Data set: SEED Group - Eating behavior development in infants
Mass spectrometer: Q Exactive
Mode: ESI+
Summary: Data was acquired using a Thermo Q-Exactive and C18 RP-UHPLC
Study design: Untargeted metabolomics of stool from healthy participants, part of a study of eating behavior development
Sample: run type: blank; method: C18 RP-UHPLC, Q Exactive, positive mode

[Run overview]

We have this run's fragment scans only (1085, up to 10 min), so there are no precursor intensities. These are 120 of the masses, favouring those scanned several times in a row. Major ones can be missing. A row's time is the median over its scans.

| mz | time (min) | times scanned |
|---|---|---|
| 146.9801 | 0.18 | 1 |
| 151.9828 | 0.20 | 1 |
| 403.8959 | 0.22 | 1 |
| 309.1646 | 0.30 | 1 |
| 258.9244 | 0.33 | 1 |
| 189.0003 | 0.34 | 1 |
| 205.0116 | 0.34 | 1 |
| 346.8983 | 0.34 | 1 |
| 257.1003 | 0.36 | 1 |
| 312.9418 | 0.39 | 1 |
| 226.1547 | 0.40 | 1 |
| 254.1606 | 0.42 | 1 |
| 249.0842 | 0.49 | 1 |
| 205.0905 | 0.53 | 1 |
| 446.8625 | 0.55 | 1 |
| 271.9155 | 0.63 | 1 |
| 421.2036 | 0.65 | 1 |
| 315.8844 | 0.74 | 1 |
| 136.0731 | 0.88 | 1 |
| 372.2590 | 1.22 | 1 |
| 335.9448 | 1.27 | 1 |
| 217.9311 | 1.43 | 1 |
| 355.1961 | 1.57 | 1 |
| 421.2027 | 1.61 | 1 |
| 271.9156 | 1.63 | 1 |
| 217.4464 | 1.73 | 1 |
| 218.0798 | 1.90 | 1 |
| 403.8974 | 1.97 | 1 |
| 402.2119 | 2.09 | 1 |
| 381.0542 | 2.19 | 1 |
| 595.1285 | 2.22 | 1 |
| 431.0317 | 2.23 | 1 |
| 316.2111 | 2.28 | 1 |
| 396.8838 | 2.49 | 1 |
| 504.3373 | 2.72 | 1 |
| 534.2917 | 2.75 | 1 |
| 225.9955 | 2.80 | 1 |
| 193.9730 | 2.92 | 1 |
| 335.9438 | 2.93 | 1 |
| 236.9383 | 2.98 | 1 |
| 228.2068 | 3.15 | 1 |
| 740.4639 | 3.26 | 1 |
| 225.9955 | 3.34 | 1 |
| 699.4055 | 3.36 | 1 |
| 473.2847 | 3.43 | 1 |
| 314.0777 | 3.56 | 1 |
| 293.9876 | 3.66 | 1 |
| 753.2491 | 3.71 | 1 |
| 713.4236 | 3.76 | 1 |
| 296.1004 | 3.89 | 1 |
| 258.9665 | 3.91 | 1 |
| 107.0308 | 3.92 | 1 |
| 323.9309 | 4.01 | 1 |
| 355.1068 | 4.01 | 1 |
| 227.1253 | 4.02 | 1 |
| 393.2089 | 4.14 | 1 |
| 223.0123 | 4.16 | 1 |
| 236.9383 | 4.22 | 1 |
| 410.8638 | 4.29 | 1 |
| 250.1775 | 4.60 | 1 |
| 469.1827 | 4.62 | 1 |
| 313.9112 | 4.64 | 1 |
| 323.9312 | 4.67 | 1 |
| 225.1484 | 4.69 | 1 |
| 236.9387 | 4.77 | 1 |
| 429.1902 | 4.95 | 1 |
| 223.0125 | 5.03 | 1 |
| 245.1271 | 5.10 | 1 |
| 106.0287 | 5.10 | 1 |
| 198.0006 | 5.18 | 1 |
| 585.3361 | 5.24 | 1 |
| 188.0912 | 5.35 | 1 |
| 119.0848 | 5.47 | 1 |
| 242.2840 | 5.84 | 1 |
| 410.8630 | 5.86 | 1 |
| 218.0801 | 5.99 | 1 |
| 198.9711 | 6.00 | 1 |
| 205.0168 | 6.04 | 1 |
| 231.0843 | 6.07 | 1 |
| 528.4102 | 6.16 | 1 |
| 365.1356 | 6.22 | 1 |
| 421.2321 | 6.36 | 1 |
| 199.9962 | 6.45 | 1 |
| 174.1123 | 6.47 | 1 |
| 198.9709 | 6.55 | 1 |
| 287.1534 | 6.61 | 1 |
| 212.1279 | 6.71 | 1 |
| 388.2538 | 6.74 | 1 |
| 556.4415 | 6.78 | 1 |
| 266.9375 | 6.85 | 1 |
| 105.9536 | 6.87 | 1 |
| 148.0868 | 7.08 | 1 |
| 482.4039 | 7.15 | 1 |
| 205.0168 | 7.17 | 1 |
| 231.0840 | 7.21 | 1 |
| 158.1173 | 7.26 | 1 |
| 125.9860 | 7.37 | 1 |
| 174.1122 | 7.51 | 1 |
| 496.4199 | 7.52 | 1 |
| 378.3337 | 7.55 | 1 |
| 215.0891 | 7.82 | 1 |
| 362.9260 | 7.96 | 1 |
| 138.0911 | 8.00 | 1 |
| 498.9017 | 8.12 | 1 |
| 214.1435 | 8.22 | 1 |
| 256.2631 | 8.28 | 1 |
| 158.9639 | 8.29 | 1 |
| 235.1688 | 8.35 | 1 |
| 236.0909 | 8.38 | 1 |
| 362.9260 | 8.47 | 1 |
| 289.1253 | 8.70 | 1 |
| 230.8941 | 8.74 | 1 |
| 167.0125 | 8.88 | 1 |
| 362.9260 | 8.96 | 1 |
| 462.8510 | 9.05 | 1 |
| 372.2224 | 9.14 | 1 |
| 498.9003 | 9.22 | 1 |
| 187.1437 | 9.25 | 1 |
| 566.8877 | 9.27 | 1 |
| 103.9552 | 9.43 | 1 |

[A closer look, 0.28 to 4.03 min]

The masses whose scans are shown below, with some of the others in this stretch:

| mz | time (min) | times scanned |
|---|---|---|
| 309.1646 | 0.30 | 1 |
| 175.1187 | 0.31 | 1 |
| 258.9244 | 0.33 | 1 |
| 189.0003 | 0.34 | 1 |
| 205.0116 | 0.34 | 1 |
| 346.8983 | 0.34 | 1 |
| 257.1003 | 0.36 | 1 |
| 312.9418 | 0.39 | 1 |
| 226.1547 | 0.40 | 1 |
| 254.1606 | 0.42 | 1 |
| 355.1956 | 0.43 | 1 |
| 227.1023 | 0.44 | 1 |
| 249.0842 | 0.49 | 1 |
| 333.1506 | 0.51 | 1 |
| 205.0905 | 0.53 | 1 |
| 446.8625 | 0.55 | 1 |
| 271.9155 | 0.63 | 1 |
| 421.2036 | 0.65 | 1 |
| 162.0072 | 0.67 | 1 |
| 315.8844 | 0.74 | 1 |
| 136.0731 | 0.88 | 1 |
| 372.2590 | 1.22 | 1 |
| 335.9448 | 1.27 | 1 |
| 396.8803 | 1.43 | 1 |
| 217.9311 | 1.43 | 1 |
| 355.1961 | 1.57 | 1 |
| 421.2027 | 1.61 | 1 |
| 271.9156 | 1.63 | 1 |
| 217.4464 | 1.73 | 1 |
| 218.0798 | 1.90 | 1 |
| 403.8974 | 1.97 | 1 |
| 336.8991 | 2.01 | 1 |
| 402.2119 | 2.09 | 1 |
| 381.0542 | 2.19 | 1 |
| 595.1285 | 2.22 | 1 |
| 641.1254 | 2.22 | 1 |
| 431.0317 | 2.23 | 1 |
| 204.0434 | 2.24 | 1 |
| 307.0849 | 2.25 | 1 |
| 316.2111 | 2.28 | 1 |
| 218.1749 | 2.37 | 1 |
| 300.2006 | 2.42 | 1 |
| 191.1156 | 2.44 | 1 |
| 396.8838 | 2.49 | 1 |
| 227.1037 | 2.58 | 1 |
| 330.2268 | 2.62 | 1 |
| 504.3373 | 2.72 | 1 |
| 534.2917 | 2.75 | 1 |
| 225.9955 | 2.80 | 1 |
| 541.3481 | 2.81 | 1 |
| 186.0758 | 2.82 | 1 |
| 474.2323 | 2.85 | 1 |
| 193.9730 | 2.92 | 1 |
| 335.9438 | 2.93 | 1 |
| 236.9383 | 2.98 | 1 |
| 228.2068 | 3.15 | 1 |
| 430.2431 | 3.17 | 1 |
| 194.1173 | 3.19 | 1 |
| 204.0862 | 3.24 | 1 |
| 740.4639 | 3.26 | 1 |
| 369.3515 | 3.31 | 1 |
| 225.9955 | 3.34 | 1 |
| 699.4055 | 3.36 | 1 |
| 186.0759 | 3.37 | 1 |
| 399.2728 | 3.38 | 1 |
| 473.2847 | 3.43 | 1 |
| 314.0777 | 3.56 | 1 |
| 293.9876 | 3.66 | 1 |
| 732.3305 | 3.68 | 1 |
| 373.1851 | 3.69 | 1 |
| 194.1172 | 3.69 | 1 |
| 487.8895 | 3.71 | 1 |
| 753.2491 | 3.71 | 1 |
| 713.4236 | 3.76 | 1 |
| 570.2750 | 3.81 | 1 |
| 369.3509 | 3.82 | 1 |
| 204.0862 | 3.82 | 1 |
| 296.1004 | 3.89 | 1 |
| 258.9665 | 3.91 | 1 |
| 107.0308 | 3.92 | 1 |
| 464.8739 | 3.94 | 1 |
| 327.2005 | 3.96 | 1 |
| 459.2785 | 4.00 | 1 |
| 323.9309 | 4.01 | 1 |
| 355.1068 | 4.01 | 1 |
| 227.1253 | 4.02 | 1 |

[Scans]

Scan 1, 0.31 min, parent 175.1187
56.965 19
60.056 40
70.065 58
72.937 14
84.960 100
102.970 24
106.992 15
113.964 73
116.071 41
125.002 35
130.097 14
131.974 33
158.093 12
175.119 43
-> Ion formula C6H15N4O2+; adduct and structure open. Some main peaks are unassigned, so the spectrum may be mixed.

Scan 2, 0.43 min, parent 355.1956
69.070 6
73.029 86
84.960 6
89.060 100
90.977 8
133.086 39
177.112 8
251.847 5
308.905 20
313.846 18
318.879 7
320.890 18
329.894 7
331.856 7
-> Likely formula C15H30O9 ([M+H]+, ion C15H31O9+).
Structure candidates for C15H30O9 [M+H]+, most likely first:
O=C(O)CCOCCOCCOCCOCCOCCOCCO (0.27)
O=COCCOCCOCCOCCOCCOCCOCCO (in silico) (0.12)
not listed (0.61)
Peak formulas, by exact mass:
177.112: C8H17O4+ (C7H14O5 lost)
133.086: C6H13O3+
89.060: C4H9O2+
73.029: C3H5O2+
69.070: C5H9+

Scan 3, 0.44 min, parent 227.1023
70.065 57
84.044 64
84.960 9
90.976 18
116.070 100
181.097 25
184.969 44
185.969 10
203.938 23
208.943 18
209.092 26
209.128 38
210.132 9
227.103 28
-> [M+H]+ of C10H14N2O4; best candidate, uncertain: Carbidopa, CC(Cc1ccc(O)c(O)c1)(NN)C(=O)O. Class: Carboxylic acids and derivatives.
Structure candidates for C10H14N2O4 [M+H]+, most likely first:
Carbidopa, CC(Cc1ccc(O)c(O)c1)(NN)C(=O)O (0.57)
not listed (0.43)
Peak formulas, by exact mass:
227.103: C10H15N2O4+ (precursor)
209.092: C10H13N2O3+ (H2O lost)
181.097: C9H13N2O2+ (CH2O2 lost)
116.070: C5H10NO2+ (C5H5NO2 lost)
84.044: C4H6NO+ (C6H9NO3 lost)
70.065: C4H8N+ (C6H7NO4 lost)

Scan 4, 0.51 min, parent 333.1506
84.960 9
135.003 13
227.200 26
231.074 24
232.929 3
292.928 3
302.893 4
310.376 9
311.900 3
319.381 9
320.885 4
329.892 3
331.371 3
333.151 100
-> No annotation.

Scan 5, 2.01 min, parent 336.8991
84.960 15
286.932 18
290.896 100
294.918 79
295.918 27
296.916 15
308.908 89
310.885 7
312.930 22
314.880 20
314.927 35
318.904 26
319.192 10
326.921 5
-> Likely inorganic or metal-containing ion.

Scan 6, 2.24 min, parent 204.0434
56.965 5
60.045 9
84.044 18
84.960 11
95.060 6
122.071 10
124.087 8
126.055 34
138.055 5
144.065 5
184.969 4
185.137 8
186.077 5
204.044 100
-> Ion formula probably C14H6NO+. Possibly formed in the source.

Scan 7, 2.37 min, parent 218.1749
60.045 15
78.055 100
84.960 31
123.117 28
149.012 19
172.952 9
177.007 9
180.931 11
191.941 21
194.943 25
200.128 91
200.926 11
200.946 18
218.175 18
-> Ion formula probably C11H24NO3+. A better scan would help confirm this.

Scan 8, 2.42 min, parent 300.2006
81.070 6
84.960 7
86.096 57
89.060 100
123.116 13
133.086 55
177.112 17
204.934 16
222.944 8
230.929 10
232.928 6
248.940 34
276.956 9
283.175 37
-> Ion formula C12H30NO7+; adduct and structure open.
Peak formulas, by exact mass:
283.175: C12H27O7+ (NH3 lost)
133.086: C6H13O3+
123.116: C9H15+
89.060: C4H9O2+
81.070: C6H9+

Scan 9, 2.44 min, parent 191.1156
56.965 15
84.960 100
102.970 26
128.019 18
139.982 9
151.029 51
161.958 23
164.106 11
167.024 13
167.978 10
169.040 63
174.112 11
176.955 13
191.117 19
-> Fragments with one fitting formula: 174.112 C8H16NO3+.

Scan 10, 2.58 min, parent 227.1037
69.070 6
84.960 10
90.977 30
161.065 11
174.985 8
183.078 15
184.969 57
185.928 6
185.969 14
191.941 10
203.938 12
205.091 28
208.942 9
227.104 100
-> Fragments with one fitting formula: 69.070 C5H9+.

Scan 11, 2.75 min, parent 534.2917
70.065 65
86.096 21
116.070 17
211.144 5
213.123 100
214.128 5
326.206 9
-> Likely formula C26H39N5O7 ([M+H]+, ion C26H40N5O7+).
Peak formulas, by exact mass:
326.206: C16H28N3O4+
213.123: C10H17N2O3+
211.144: C11H19N2O2+
116.070: C5H10NO2+
86.096: C5H12N+
70.065: C4H8N+

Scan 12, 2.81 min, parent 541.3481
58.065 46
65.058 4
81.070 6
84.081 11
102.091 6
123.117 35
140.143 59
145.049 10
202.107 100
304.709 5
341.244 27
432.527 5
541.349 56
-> Likely formula C28H48N2O8 ([M+H]+, ion C28H49N2O8+).
Structure candidates for C28H48N2O8 [M+H]+, most likely first:
CC1(C)CC(OC(=O)CCC(=O)OCCOC(=O)CCC(=O)OC2CC(C)(C)NC(C)(C)C2)CC(C)(C)N1 (in silico) (0.16)
not listed (0.84)
Peak formulas, by exact mass:
541.349: C28H49N2O8+ (precursor)
341.244: C18H33N2O4+
202.107: C9H16NO4+
145.049: C6H9O4+
140.143: C9H18N+
123.117: C9H15+
102.091: C5H12NO+
84.081: C5H10N+
81.070: C6H9+
58.065: C3H8N+

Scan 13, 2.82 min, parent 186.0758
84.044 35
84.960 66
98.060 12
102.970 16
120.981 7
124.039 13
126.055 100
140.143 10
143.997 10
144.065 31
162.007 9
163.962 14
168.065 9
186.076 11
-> Ion formula C8H12NO4+; adduct and structure open.
Structure candidates for C8H13NO5 [M+H-H2O]+, most likely first:
CC(=O)NC1C2OCC(O2)C(O)C1O (0.17)
not listed (0.83)
Peak formulas, by exact mass:
186.076: C8H12NO4+ (precursor)
168.065: C8H10NO3+ (H2O lost)
144.065: C6H10NO3+ (C2H2O lost)
126.055: C6H8NO2+ (C2H4O2 lost)
124.039: C6H6NO2+ (C2H6O2 lost)
98.060: C5H8NO+ (C3H4O3 lost)
84.044: C4H6NO+ (C4H6O3 lost)

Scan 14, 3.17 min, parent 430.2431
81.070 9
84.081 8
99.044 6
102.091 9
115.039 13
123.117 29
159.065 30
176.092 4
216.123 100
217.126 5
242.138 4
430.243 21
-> Ion formula C21H36NO8+; adduct and structure open.
Peak formulas, by exact mass:
430.243: C21H36NO8+ (precursor)
216.123: C10H18NO4+
176.092: C7H14NO4+
159.065: C7H11O4+
123.117: C9H15+
115.039: C5H7O3+
102.091: C5H12NO+
99.044: C5H7O2+
84.081: C5H10N+
81.070: C6H9+

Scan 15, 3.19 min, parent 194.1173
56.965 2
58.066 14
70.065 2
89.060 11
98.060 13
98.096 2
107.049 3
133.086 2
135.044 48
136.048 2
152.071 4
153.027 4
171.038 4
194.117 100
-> Ion formula C11H16NO2+; adduct and structure open.
Structure candidates for C11H16NO2 [M]+, most likely first:
C[N+](C)(C)CC(=O)c1ccc(O)cc1 (in silico) (0.06)
(4-carboxyphenyl)methyl-trimethylazanium, C[N+](C)(C)Cc1ccc(C(=O)O)cc1 (0.04)
not listed (0.90)
Peak formulas, by exact mass:
194.117: C11H16NO2+ (precursor)
152.071: C8H10NO2+ (C3H6 lost)
135.044: C8H7O2+ (C3H9N lost)
107.049: C7H7O+ (C4H9NO lost)
98.096: C6H12N+ (C5H4O2 lost)
98.060: C5H8NO+ (C6H8O lost)
58.066: C3H8N+ (C8H8O2 lost)

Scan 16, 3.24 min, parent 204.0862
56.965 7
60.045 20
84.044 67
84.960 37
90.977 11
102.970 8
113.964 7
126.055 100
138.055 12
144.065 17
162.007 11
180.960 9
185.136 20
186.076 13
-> Ion formula C8H14NO5+; adduct and structure open.
Structure candidates for C8H15NO6 [M+H-H2O]+, most likely first:
N-acetylglucosamine, CC(=O)NC1C(O)OC(CO)C(O)C1O (0.15)
not listed (0.85)
Peak formulas, by exact mass:
186.076: C8H12NO4+ (H2O lost)
144.065: C6H10NO3+ (C2H4O2 lost)
138.055: C7H8NO2+
126.055: C6H8NO2+ (C2H6O3 lost)
84.044: C4H6NO+ (C4H8O4 lost)
60.045: C2H6NO+ (C6H8O4 lost)

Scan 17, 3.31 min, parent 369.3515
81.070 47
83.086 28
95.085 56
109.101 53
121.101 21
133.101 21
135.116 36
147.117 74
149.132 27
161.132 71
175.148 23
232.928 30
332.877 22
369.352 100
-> Ion formula C27H45+; adduct and structure open.
Peak formulas, by exact mass:
369.352: C27H45+ (precursor)
175.148: C13H19+ (C14H26 lost)
161.132: C12H17+
149.132: C11H17+
147.117: C11H15+
135.116: C10H15+
133.101: C10H13+
121.101: C9H13+
109.101: C8H13+
95.085: C7H11+
83.086: C6H11+
81.070: C6H9+

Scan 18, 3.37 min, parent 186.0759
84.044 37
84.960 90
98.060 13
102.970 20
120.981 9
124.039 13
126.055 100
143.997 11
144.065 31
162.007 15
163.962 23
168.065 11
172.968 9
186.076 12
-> Ion formula C8H12NO4+; adduct and structure open.
Structure candidates for C8H13NO5 [M+H-H2O]+, most likely first:
CC(=O)NC1C2OCC(O2)C(O)C1O (0.16)
not listed (0.84)
Peak formulas, by exact mass:
186.076: C8H12NO4+ (precursor)
168.065: C8H10NO3+ (H2O lost)
144.065: C6H10NO3+ (C2H2O lost)
126.055: C6H8NO2+ (C2H4O2 lost)
124.039: C6H6NO2+ (C2H6O2 lost)
98.060: C5H8NO+ (C3H4O3 lost)
84.044: C4H6NO+ (C4H6O3 lost)

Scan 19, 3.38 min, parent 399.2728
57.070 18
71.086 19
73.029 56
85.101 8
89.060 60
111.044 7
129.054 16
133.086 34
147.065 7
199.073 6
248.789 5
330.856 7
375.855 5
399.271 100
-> Fragments with one fitting formula: 133.086 C6H13O3+, 129.054 C6H9O3+, 111.044 C6H7O2+, 89.060 C4H9O2+, 85.101 C6H13+, 73.029 C3H5O2+, 71.086 C5H11+, 57.070 C4H9+. Possible markers: 133.086 (polyethylene glycol unit), 89.060 (polyethylene glycol unit). Ranked ion formulas (unconfirmed): C22H39O6+, score 0.34.

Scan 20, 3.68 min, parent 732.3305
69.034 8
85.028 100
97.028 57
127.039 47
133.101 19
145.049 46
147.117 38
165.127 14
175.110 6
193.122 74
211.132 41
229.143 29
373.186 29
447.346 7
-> Likely formula C30H50O19 ([M+NH4]+, ion C30H54NO19+).
Peak formulas, by exact mass:
373.186: C18H29O8+
229.143: C12H21O4+
211.132: C12H19O3+
193.122: C12H17O2+
165.127: C11H17O+
147.117: C11H15+
145.049: C6H9O4+
133.101: C10H13+
127.039: C6H7O3+
97.028: C5H5O2+
85.028: C4H5O2+
69.034: C4H5O+

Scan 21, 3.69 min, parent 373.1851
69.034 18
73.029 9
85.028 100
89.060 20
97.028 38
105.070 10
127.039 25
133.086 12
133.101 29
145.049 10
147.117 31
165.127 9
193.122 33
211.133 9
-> Ion formula C18H29O8+; adduct and structure open.
Peak formulas, by exact mass:
211.133: C12H19O3+ (C6H10O5 lost)
193.122: C12H17O2+ (C6H12O6 lost)
165.127: C11H17O+
147.117: C11H15+
145.049: C6H9O4+
133.101: C10H13+
133.086: C6H13O3+
127.039: C6H7O3+
105.070: C8H9+
97.028: C5H5O2+
89.060: C4H9O2+
85.028: C4H5O2+
73.029: C3H5O2+
69.034: C4H5O+

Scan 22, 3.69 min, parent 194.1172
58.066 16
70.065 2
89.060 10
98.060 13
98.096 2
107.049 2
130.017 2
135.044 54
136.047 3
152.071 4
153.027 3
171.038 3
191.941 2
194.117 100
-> Ion formula C11H16NO2+; adduct and structure open.
Structure candidates for C11H16NO2 [M]+, most likely first:
C[N+](C)(C)CC(=O)c1ccc(O)cc1 (in silico) (0.06)
(4-carboxyphenyl)methyl-trimethylazanium, C[N+](C)(C)Cc1ccc(C(=O)O)cc1 (0.04)
not listed (0.90)
Peak formulas, by exact mass:
194.117: C11H16NO2+ (precursor)
152.071: C8H10NO2+ (C3H6 lost)
135.044: C8H7O2+ (C3H9N lost)
107.049: C7H7O+ (C4H9NO lost)
98.060: C5H8NO+ (C6H8O lost)
70.065: C4H8N+ (C7H8O2 lost)
58.066: C3H8N+ (C8H8O2 lost)

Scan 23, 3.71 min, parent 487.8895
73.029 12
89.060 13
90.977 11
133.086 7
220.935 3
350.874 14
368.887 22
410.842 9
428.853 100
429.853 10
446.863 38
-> Likely inorganic or metal-containing ion.

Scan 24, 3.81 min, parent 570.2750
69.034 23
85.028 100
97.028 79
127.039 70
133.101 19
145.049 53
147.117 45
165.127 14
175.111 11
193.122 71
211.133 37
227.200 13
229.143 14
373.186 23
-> Likely formula C24H40O14 ([M+NH4]+, ion C24H44NO14+).
Peak formulas, by exact mass:
373.186: C18H29O8+ (C6H15NO6 lost)
229.143: C12H21O4+
227.200: C14H27O2+
211.133: C12H19O3+
193.122: C12H17O2+
175.111: C12H15O+
165.127: C11H17O+
147.117: C11H15+
145.049: C6H9O4+
133.101: C10H13+
127.039: C6H7O3+
97.028: C5H5O2+
85.028: C4H5O2+
69.034: C4H5O+

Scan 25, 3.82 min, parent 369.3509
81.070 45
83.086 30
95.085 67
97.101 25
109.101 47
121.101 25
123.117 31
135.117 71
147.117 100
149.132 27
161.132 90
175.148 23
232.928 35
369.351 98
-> Ion formula C27H45+; adduct and structure open. Class: Steroids and steroid derivatives.
Peak formulas, by exact mass:
369.351: C27H45+ (precursor)
175.148: C13H19+ (C14H26 lost)
161.132: C12H17+
149.132: C11H17+
147.117: C11H15+
135.117: C10H15+
123.117: C9H15+
121.101: C9H13+
109.101: C8H13+
97.101: C7H13+
95.085: C7H11+
83.086: C6H11+
81.070: C6H9+

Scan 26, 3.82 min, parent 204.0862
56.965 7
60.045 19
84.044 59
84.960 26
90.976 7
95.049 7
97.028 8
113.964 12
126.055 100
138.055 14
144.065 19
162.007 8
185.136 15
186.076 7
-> Ion formula C8H14NO5+; adduct and structure open.
Peak formulas, by exact mass:
186.076: C8H12NO4+ (H2O lost)
144.065: C6H10NO3+ (C2H4O2 lost)
138.055: C7H8NO2+
126.055: C6H8NO2+ (C2H6O3 lost)
97.028: C5H5O2+ (C3H9NO3 lost)
95.049: C6H7O+ (C2H7NO4 lost)
84.044: C4H6NO+ (C4H8O4 lost)
60.045: C2H6NO+ (C6H8O4 lost)

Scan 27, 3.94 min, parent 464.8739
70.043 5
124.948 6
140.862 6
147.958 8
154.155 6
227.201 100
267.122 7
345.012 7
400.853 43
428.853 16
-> Likely inorganic or metal-containing ion.

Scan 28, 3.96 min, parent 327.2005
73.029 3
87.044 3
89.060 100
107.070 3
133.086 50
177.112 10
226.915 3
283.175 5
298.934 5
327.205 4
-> C14H30O8, seen as [M+H]+; assigned to heptaethylene glycol, OCCOCCOCCOCCOCCOCCOCCO. Class: Organooxygen compounds.
Structure candidates for C14H30O8 [M+H]+, most likely first:
heptaethylene glycol, OCCOCCOCCOCCOCCOCCOCCO (0.99)
not listed (0.01)
Peak formulas, by exact mass:
327.205: C14H31O8+ (precursor)
283.175: C12H27O7+ (C2H4O lost)
177.112: C8H17O4+ (C6H14O4 lost)
133.086: C6H13O3+ (C8H18O5 lost)
89.060: C4H9O2+

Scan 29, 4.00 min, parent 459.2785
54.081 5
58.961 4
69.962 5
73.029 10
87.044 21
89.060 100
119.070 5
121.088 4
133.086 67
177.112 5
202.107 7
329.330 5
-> C20H42O11, seen as [M+H]+; assigned to decaethylene glycol, OCCOCCOCCOCCOCCOCCOCCOCCOCCOCCO. Class: Organooxygen compounds.
Structure candidates for C20H42O11 [M+H]+, most likely first:
decaethylene glycol, OCCOCCOCCOCCOCCOCCOCCOCCOCCOCCO (0.90)
not listed (0.10)
Peak formulas, by exact mass:
177.112: C8H17O4+
133.086: C6H13O3+
119.070: C5H11O3+
89.060: C4H9O2+
87.044: C4H7O2+
73.029: C3H5O2+

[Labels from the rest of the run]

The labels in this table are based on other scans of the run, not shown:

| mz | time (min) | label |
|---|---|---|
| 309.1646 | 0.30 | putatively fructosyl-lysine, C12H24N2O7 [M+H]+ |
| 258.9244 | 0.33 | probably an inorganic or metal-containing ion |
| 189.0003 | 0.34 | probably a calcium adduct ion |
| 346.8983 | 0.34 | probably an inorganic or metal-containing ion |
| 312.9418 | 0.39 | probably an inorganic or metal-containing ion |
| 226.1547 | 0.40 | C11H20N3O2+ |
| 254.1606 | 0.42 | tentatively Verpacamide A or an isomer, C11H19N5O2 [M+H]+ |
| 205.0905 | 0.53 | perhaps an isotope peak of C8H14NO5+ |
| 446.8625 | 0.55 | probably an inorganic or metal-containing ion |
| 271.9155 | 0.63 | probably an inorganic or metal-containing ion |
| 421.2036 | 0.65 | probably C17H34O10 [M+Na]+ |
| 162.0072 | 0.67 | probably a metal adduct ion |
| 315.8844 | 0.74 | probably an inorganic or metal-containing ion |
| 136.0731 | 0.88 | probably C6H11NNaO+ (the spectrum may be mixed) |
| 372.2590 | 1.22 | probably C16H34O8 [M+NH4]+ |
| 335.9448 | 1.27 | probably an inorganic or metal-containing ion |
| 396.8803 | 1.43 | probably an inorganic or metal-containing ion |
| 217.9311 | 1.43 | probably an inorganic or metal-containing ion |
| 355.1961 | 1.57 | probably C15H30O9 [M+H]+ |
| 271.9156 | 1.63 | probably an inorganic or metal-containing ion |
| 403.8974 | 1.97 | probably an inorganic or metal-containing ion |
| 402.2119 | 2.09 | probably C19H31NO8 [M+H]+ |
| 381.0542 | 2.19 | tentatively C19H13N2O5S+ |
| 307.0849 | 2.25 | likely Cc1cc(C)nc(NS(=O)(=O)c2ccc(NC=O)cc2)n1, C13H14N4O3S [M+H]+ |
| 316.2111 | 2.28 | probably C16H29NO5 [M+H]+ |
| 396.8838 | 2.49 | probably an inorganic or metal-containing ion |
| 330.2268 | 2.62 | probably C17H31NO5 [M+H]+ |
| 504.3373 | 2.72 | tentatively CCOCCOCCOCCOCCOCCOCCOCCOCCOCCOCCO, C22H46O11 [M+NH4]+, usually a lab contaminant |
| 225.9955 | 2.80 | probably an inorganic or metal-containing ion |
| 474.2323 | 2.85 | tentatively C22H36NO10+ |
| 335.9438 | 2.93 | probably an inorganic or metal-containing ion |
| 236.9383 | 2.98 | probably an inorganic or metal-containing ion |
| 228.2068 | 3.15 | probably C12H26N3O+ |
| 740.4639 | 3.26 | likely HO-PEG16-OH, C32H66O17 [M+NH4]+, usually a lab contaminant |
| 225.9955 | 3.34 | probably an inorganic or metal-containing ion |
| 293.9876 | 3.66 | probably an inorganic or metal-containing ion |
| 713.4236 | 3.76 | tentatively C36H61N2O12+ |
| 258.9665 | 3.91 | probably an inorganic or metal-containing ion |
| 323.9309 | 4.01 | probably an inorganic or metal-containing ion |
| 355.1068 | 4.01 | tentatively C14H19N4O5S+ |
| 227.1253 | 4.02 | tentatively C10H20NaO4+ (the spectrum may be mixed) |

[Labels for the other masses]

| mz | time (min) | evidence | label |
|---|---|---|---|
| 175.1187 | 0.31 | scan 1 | probably C6H15N4O2+ (the spectrum may be mixed) |
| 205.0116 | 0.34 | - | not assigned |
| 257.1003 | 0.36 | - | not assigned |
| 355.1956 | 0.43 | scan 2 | probably C15H30O9 [M+H]+ |
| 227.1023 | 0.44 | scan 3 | tentatively Carbidopa, C10H14N2O4 [M+H]+ |
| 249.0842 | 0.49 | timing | probably [M+Na]+ of the molecule that gives 227.1023 (tentatively Carbidopa) |
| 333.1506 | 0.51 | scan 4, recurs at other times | not assigned (perhaps background, or a peak's tail) |
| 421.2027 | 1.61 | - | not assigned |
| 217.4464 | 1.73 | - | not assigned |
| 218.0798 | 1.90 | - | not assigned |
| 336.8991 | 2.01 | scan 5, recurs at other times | probably an inorganic or metal-containing ion (perhaps background, or a peak's tail) |
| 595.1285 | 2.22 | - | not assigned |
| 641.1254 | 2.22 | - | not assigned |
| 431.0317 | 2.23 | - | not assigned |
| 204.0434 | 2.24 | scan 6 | tentatively C14H6NO+ |
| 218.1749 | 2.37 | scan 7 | tentatively C11H24NO3+ |
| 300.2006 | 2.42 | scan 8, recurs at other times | C12H30NO7+ (perhaps background, or a peak's tail) |
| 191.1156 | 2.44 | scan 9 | not assigned |
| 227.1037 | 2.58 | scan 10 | not assigned |
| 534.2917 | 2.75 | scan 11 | probably C26H39N5O7 [M+H]+ |
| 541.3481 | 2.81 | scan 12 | probably C28H48N2O8 [M+H]+ |
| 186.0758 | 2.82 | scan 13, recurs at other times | C8H12NO4+ (perhaps background, or a peak's tail) |
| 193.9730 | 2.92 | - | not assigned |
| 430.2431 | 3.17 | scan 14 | C21H36NO8+ |
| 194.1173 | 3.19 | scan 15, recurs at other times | C11H16NO2+ (perhaps background, or a peak's tail) |
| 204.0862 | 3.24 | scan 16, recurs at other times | C8H14NO5+ (perhaps background, or a peak's tail) |
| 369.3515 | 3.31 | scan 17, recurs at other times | C27H45+ (perhaps background, or a peak's tail) |
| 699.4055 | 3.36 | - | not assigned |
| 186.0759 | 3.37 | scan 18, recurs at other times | C8H12NO4+ (perhaps background, or a peak's tail) |
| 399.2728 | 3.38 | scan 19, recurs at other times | not assigned (perhaps background, or a peak's tail) |
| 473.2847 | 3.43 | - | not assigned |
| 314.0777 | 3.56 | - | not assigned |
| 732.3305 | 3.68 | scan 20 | probably C30H50O19 [M+NH4]+ |
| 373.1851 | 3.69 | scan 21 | C18H29O8+ |
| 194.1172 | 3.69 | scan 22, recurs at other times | C11H16NO2+ (perhaps background, or a peak's tail) |
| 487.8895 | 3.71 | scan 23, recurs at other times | probably an inorganic or metal-containing ion (perhaps background, or a peak's tail) |
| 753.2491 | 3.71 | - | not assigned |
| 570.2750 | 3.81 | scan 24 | probably C24H40O14 [M+NH4]+ |
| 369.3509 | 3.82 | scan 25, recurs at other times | C27H45+ (perhaps background, or a peak's tail) |
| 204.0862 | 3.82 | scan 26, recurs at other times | C8H14NO5+ (perhaps background, or a peak's tail) |
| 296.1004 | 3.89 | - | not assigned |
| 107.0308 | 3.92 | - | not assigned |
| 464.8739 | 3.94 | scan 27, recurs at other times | probably an inorganic or metal-containing ion (perhaps background, or a peak's tail) |
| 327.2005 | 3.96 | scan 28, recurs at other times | heptaethylene glycol, C14H30O8 [M+H]+, usually a lab contaminant (perhaps background, or a peak's tail) |
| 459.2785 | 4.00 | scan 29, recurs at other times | decaethylene glycol, C20H42O11 [M+H]+, usually a lab contaminant (perhaps background, or a peak's tail) |

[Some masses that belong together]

- At 0.44 min, 2 masses probably come from one molecule, tentatively Carbidopa (C10H14N2O4): 227.1023 [M+H]+ and 249.0842 [M+Na]+.